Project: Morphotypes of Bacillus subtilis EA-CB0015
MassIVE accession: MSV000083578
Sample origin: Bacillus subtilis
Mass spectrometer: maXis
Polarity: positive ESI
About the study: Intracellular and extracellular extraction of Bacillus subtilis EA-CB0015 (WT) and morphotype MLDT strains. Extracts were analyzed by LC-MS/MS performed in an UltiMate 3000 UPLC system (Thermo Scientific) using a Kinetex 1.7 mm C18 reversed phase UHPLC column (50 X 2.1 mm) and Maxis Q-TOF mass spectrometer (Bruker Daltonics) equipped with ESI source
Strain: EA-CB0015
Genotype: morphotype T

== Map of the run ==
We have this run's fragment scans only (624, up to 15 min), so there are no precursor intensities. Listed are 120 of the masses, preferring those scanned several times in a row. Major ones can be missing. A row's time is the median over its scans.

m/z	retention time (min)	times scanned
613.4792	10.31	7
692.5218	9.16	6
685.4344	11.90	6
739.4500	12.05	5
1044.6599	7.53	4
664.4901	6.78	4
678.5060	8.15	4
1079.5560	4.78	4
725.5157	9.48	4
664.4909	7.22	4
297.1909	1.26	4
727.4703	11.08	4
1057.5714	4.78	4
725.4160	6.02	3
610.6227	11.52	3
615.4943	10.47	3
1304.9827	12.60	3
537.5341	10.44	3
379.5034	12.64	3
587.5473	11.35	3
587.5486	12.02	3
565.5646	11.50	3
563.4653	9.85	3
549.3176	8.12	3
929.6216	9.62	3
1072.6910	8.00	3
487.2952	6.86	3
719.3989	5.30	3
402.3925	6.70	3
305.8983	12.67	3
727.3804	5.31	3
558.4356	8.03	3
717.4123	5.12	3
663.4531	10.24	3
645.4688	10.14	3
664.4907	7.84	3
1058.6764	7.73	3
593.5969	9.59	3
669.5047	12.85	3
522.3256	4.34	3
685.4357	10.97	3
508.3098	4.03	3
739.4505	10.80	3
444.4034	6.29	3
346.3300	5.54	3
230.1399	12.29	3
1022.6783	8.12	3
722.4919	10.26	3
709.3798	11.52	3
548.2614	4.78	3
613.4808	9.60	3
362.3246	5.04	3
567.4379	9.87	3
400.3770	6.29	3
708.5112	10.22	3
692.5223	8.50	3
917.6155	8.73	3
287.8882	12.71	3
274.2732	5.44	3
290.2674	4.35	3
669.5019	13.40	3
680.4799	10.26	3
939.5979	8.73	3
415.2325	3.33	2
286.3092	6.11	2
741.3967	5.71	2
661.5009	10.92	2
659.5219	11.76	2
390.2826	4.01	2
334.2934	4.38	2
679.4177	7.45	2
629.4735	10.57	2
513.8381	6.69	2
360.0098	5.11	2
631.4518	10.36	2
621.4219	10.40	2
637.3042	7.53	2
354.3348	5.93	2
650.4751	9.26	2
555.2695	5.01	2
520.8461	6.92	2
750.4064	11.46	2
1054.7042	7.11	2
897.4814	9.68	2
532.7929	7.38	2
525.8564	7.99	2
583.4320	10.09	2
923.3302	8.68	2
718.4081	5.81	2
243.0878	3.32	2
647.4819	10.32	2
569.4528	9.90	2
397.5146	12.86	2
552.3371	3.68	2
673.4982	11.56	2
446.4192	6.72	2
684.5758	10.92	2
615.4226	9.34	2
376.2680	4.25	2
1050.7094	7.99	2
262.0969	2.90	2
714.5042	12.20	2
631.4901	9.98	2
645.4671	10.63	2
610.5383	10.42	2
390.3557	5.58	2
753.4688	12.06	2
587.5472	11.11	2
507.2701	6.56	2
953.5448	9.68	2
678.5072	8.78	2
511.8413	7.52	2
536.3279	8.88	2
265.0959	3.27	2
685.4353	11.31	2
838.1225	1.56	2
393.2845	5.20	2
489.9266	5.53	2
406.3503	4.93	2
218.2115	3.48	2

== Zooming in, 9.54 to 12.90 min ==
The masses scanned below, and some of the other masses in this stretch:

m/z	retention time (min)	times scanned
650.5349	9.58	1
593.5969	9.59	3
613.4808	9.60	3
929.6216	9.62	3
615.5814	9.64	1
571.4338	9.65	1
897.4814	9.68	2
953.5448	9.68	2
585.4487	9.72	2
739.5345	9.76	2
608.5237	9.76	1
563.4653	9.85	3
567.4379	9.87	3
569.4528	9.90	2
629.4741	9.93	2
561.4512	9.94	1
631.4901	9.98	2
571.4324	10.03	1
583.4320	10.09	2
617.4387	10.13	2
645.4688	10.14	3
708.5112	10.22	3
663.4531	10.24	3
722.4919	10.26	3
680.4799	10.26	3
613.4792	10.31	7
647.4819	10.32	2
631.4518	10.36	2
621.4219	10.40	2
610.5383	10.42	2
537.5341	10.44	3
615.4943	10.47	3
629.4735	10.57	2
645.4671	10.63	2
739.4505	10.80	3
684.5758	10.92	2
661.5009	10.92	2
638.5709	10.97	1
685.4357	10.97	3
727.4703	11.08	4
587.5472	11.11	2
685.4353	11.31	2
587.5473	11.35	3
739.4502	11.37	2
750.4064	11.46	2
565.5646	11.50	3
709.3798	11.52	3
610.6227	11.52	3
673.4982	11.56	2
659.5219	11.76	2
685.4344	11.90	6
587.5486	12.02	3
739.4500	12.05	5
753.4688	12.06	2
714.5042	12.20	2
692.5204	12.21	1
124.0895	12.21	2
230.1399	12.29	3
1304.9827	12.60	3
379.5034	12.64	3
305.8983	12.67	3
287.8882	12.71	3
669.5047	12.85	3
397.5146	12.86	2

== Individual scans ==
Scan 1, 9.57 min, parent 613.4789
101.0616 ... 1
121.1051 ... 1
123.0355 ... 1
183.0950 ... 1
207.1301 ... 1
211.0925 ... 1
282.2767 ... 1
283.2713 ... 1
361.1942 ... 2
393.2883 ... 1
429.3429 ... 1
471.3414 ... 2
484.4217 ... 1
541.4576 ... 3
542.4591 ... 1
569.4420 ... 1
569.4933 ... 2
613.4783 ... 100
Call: Best ion formula, uncertain: C37H66NaO5+. Another ion of the same compound would help confirm this.

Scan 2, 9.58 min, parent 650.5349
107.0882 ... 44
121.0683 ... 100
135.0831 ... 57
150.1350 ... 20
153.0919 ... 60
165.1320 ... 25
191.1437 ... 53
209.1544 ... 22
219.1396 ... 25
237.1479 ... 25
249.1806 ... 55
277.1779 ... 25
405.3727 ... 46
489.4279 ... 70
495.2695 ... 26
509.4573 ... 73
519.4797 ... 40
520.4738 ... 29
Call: Unknown.

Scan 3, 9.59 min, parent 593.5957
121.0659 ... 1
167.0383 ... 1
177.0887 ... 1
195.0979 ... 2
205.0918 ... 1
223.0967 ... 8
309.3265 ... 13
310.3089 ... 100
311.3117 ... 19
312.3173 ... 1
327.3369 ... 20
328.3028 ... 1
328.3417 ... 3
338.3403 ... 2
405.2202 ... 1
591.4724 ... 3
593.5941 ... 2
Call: [M+H]+ of C38H76N2O2; probably CCCCCCCCCCCCCCCCCC(=O)NCCNC(=O)CCCCCCCCCCCCCCCCC or a near isomer. (p = 0.75). Class: Fatty Acyls.
Assigned peaks: 309.3265 C20H41N2+; 310.3089 C20H40NO+; 327.3369 C20H43N2O+; 593.5941 C38H77N2O2+ precursor

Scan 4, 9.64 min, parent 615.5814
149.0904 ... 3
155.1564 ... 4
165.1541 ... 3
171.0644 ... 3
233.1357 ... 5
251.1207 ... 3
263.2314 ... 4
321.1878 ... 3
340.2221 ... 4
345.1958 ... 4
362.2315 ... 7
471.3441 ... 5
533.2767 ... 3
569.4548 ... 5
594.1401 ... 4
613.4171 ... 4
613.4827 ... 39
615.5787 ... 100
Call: Elutes with scan 3, and the two masses fit one molecule, C38H76N2O2, as [M+H]+ there and [M+Na]+ here. So this ion is probably C38H76N2NaO2+.

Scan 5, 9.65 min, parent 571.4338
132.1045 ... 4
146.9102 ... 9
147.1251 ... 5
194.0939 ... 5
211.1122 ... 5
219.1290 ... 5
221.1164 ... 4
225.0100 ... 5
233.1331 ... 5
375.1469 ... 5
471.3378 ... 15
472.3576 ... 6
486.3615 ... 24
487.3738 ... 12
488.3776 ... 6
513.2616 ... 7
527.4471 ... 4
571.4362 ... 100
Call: Best ion formula, uncertain: C34H60NaO5+. This scan alone may not settle the call.

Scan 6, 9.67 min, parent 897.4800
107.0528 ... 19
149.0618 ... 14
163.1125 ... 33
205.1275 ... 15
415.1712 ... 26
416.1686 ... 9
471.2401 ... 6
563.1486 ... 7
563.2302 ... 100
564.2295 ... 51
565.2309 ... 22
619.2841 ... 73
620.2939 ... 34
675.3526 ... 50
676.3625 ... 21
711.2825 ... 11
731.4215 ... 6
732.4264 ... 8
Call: Best ion formula, uncertain: C53H69O12+. (p = 0.57).
Assigned peaks: 163.1125 C11H15O+; 415.1712 C30H23O2+; 471.2401 C27H35O7+; 563.2302 C32H35O9+; 675.3526 C40H51O9+; 711.2825 C41H43O11+; 731.4215 C44H59O9+
Chance of each structure for C53H68O12 [M+H]+: 0.14 CC(C)(C)c1cc(CCC(=O)OCC(COC(=O)CCc2ccc(O)cc2)(COC(=O)CCc2ccc(O)cc2)COC(=O)CCc2cc(C(C)(C)C)c(O)c(C(C)(C)C)c2)ccc1O (in silico); 0.86 none of these

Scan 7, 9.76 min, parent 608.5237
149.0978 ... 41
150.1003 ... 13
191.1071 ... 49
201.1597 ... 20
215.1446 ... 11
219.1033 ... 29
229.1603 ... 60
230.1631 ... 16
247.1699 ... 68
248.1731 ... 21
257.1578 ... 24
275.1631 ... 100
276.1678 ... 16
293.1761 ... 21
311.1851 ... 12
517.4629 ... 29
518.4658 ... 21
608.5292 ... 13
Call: C37H70NO5+; most likely C37H66O5 as [M+NH4]+. No structure assigned. (p = 0.78).
Assigned peaks: 149.0978 C10H13O+; 191.1071 C12H15O2+; 215.1446 C15H19O+; 219.1033 C13H15O3+; 229.1603 C16H21O+; 247.1699 C16H23O2+; 275.1631 C17H23O3+; 293.1761 C17H25O4+; 311.1851 C17H27O5+; 517.4629 C34H61O3+ loss of C3H9NO2; 608.5292 C37H70NO5+ precursor

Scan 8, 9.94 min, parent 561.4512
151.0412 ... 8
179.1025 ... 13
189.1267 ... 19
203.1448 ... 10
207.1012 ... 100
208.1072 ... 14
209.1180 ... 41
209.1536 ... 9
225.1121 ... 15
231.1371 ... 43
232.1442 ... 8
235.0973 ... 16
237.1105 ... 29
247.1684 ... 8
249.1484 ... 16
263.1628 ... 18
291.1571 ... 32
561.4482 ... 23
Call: C35H61O5+; most likely C35H60O5 as [M+H]+. No structure assigned. (p = 0.80).
Assigned peaks: 189.1267 C13H17O+; 203.1448 C14H19O+; 207.1012 C12H15O3+; 209.1180 C12H17O3+; 209.1536 C13H21O2+; 225.1121 C12H17O4+; 231.1371 C15H19O2+; 235.0973 C13H15O4+; 247.1684 C16H23O2+; 249.1484 C15H21O3+; 263.1628 C16H23O3+; 561.4482 C35H61O5+ precursor

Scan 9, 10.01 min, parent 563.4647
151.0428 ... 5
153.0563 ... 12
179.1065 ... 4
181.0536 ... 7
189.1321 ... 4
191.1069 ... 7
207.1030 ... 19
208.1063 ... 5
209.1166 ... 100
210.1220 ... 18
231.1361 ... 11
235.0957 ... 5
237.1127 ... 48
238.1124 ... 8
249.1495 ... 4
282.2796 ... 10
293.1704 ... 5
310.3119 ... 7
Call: C35H63O5+; most likely C35H62O5 as [M+H]+. No structure assigned. This scan alone may not settle the call. (p = 0.90).
Assigned peaks: 153.0563 C8H9O3+; 179.1065 C11H15O2+; 191.1069 C12H15O2+; 207.1030 C12H15O3+; 209.1166 C12H17O3+; 235.0957 C13H15O4+; 237.1127 C13H17O4+; 249.1495 C15H21O3+

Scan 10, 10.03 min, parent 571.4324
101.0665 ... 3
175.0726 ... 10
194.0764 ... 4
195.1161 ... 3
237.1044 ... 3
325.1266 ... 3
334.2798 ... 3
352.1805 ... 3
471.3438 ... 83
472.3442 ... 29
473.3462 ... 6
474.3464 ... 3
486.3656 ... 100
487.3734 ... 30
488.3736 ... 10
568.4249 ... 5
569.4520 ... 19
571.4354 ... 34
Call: Candidate ion formulas, none certain: C31H59N2O7+, score 0.10.

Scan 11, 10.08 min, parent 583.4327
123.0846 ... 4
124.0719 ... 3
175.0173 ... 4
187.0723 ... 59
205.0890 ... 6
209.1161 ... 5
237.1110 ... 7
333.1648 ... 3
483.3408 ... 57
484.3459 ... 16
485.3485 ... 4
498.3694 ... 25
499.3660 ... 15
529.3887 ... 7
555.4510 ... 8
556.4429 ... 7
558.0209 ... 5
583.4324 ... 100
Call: Best ion formula, uncertain: C35H60NaO5+. Another ion of the same compound would help confirm this.

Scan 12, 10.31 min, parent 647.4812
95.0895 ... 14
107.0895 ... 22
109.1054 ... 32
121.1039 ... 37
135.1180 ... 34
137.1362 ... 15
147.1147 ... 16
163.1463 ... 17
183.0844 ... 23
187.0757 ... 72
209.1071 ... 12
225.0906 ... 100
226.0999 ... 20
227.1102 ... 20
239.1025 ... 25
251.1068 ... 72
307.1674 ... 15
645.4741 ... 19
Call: C46H63O2+; most likely C46H62O2 as [M+H]+. No structure assigned. This scan alone may not settle the call. (p = 0.72).
Assigned peaks: 135.1180 C10H15+; 187.0757 C12H11O2+; 225.0906 C15H13O2+; 251.1068 C17H15O2+; 307.1674 C21H23O2+

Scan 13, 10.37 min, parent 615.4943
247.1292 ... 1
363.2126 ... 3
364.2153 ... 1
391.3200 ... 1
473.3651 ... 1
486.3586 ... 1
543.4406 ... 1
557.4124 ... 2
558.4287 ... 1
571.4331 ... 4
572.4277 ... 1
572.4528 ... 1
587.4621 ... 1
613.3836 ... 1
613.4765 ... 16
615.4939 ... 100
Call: Candidate ion formulas, none certain: C34H67N2O7+, score 0.20.

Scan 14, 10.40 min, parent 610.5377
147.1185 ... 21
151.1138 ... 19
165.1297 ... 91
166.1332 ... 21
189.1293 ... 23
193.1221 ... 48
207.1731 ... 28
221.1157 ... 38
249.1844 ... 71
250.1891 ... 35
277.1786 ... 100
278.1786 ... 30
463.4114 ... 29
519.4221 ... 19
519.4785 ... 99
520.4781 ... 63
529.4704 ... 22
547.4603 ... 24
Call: Best ion formula, uncertain: C37H72NO5+. (p = 0.58).
Assigned peaks: 147.1185 C11H15+; 189.1293 C13H17O+; 193.1221 C12H17O2+; 207.1731 C14H23O+; 249.1844 C16H25O2+; 277.1786 C17H25O3+; 519.4785 C34H63O3+ loss of C3H9NO2; 520.4781 C33H62NO3+ loss of C4H10O2

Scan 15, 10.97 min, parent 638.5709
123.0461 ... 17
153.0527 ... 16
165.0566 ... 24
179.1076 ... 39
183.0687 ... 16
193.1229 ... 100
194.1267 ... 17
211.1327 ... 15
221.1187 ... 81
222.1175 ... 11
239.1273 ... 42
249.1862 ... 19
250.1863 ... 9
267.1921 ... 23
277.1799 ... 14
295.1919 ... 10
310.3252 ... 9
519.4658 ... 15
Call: Best ion formula, uncertain: C39H76NO5+.
Assigned peaks: 165.0566 C9H9O3+; 179.1076 C11H15O2+; 193.1229 C12H17O2+; 211.1327 C12H19O3+; 221.1187 C13H17O3+; 239.1273 C13H19O4+; 249.1862 C16H25O2+; 277.1799 C17H25O3+; 295.1919 C17H27O4+

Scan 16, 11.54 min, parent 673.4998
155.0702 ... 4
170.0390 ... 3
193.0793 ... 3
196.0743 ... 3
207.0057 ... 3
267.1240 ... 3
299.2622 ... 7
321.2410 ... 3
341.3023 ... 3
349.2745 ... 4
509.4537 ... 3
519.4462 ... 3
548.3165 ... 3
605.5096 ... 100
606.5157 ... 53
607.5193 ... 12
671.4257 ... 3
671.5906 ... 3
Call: Likely inorganic or metal-containing ion. (p = 0.80)

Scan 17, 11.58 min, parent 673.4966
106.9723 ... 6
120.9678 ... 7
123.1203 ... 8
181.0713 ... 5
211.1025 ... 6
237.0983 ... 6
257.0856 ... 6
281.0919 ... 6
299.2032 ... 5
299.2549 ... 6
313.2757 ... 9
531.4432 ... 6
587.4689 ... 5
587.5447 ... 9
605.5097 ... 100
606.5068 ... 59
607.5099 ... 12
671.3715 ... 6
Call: Likely inorganic or metal-containing ion. This scan alone may not settle the call. (p = 0.78)

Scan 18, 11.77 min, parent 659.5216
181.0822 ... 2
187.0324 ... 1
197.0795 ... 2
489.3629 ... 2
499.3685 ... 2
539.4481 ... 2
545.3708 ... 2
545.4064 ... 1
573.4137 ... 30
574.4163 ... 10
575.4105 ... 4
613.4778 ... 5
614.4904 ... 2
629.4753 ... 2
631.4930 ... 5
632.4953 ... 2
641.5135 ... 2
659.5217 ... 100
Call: Candidate ion formulas, none certain: C36H71N2O8+, score 0.19. Losses from the precursor: C2H4 to 631.4930.

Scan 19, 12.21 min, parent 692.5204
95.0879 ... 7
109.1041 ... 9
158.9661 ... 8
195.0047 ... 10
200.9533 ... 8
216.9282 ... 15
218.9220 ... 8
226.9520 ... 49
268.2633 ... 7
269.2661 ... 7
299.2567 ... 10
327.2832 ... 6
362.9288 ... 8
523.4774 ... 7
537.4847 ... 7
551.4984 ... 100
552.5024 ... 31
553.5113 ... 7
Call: Fragments are those of a phosphatidylethanolamine. Mass fits PE 32:0, C37H74NO8P, as [M+H]+.
Assigned peaks: 195.0047 C5H8O6P+; 268.2633 C17H34NO+; 299.2567 C18H35O3+

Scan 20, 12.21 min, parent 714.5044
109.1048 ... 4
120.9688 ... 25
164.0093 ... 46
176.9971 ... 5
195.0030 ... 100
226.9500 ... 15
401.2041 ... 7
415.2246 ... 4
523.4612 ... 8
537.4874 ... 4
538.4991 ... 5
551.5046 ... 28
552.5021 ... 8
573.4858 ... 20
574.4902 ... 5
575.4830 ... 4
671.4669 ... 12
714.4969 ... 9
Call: Comes out with scan 19, and together they fit one molecule, C37H74NO8P, as [M+H]+ there and [M+Na]+ here. That would make the ion C37H74NNaO8P+.
Assigned peaks: 120.9688 C2H2O4P+; 164.0093 C2H8NNaO4P+; 195.0030 C3H9NaO6P+; 573.4858 C35H66NaO4+; 575.4830 C33H68O5P+; 671.4669 C35H69NaO8P+ loss of C2H5N

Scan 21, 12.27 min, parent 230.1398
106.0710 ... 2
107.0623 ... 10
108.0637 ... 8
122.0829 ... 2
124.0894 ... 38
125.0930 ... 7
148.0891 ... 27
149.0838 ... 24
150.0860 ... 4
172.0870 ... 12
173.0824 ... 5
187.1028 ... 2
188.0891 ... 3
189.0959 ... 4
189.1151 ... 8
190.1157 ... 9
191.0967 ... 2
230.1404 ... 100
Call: Ion formula C12H16N5+; adduct and structure open. This scan alone may not settle the call.

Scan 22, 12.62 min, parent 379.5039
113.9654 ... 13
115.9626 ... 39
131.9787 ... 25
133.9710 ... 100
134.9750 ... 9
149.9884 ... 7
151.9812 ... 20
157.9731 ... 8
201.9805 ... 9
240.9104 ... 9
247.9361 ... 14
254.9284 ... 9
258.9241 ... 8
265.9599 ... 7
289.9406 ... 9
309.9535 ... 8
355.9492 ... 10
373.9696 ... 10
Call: Likely inorganic or metal-containing ion. (p = 0.80)

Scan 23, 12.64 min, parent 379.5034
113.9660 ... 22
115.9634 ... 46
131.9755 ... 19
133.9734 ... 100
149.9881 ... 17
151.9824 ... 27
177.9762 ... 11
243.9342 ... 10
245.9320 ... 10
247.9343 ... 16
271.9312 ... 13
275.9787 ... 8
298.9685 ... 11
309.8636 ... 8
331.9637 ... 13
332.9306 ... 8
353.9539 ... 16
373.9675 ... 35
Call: Likely inorganic or metal-containing ion. This scan alone may not settle the call. (p = 0.78)

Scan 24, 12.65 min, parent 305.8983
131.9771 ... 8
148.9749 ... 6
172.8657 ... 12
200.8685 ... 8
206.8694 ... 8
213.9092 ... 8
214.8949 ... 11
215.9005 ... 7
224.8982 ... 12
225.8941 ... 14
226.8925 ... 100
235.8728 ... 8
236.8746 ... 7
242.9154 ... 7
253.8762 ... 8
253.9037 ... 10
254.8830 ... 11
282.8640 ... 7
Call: Likely inorganic or metal-containing ion. This scan alone may not settle the call. (p = 0.78)

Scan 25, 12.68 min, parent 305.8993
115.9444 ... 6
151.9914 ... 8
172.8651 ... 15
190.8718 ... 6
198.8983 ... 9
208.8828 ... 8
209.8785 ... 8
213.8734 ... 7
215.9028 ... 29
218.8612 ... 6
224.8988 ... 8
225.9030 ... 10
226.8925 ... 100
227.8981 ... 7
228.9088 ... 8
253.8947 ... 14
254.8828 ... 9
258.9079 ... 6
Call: Likely inorganic or metal-containing ion. This scan alone may not settle the call. (p = 0.78)

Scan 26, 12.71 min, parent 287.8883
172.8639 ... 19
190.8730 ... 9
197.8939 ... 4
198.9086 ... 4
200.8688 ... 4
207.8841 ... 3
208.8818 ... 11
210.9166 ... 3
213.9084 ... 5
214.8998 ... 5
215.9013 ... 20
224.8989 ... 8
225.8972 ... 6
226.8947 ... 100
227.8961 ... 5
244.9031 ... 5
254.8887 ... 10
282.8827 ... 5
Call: Likely inorganic or metal-containing ion. (p = 0.80)

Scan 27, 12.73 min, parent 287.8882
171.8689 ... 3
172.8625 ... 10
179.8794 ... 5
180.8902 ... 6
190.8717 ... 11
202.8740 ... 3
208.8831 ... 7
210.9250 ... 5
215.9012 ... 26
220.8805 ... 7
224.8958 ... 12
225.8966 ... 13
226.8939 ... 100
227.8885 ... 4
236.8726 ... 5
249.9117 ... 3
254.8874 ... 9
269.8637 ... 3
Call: Likely inorganic or metal-containing ion. (p = 0.80)

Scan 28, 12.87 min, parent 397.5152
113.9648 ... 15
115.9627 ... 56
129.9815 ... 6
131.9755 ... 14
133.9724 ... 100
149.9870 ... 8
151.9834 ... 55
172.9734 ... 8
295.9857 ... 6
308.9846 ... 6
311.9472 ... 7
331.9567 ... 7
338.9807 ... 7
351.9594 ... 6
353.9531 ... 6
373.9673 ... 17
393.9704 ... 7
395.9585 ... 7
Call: Likely inorganic or metal-containing ion. (p = 0.80)

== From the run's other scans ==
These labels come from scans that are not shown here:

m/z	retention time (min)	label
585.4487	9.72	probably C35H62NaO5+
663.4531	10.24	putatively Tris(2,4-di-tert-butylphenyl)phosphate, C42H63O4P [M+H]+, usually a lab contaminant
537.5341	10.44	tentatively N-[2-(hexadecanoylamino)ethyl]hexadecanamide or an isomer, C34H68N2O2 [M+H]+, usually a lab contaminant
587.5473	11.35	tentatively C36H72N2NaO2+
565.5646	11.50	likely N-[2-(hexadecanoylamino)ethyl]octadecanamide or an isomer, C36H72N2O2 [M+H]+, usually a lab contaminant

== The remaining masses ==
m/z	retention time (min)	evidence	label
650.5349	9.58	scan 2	unassigned
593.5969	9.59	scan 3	likely CCCCCCCCCCCCCCCCCC(=O)NCCNC(=O)CCCCCCCCCCCCCCCCC or an isomer, C38H76N2O2 [M+H]+, usually a lab contaminant
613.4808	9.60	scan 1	tentatively C37H66NaO5+
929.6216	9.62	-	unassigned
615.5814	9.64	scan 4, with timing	probably [M+Na]+ of the molecule that gives 593.5969 (C38H76N2O2), usually a lab contaminant
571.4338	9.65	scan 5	tentatively C34H60NaO5+
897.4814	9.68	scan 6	tentatively C53H69O12+
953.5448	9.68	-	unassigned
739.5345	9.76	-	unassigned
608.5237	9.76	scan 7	probably C37H66O5 [M+NH4]+
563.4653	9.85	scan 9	probably C35H62O5 [M+H]+
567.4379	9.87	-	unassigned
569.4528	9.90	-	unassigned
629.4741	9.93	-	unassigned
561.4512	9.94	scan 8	probably C35H60O5 [M+H]+
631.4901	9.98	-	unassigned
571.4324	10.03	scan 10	unassigned
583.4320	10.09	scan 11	tentatively C35H60NaO5+
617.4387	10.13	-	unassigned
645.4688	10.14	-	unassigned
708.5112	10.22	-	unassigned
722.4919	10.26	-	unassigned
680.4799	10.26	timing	probably [M+NH4]+ of the molecule that gives 663.4531 (putatively Tris(2,4-di-tert-butylphenyl)phosphate), usually a lab contaminant
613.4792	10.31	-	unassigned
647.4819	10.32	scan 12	probably C46H62O2 [M+H]+
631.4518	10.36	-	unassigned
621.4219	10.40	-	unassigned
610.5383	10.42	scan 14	tentatively C37H72NO5+
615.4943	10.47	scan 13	unassigned
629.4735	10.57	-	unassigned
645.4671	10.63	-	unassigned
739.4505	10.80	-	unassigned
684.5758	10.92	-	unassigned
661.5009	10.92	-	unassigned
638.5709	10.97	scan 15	tentatively C39H76NO5+
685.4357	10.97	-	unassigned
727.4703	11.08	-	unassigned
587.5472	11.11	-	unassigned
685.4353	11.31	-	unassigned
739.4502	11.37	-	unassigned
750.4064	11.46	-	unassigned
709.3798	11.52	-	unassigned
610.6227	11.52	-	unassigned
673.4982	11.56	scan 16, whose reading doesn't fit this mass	unassigned
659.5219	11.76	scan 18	unassigned
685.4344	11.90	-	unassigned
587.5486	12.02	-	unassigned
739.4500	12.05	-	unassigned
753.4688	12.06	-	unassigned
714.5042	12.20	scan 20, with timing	probably [M+Na]+ of the molecule that gives 692.5204 (PE 32:0)
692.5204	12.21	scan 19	PE 32:0, C37H74NO8P [M+H]+
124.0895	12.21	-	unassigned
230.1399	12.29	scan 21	probably C12H16N5+
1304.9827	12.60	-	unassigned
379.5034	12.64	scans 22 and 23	probably an inorganic or metal-containing ion
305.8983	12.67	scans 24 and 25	probably an inorganic or metal-containing ion
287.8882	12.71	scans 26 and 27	probably an inorganic or metal-containing ion
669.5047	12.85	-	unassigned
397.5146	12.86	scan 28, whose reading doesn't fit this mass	unassigned

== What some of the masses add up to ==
- At 9.59 min, 2 masses probably come from one molecule, likely CCCCCCCCCCCCCCCCCC(=O)NCCNC(=O)CCCCCCCCCCCCCCCCC or an isomer (C38H76N2O2), usually a lab contaminant: 593.5969 [M+H]+ and 615.5814 [M+Na]+.
- At 10.24 min, 2 masses probably come from one molecule, putatively Tris(2,4-di-tert-butylphenyl)phosphate (C42H63O4P), usually a lab contaminant: 663.4531 [M+H]+ and 680.4799 [M+NH4]+.
- At 12.21 min, 2 masses probably come from one molecule, PE 32:0 (C37H74NO8P): 692.5204 [M+H]+ and 714.5042 [M+Na]+.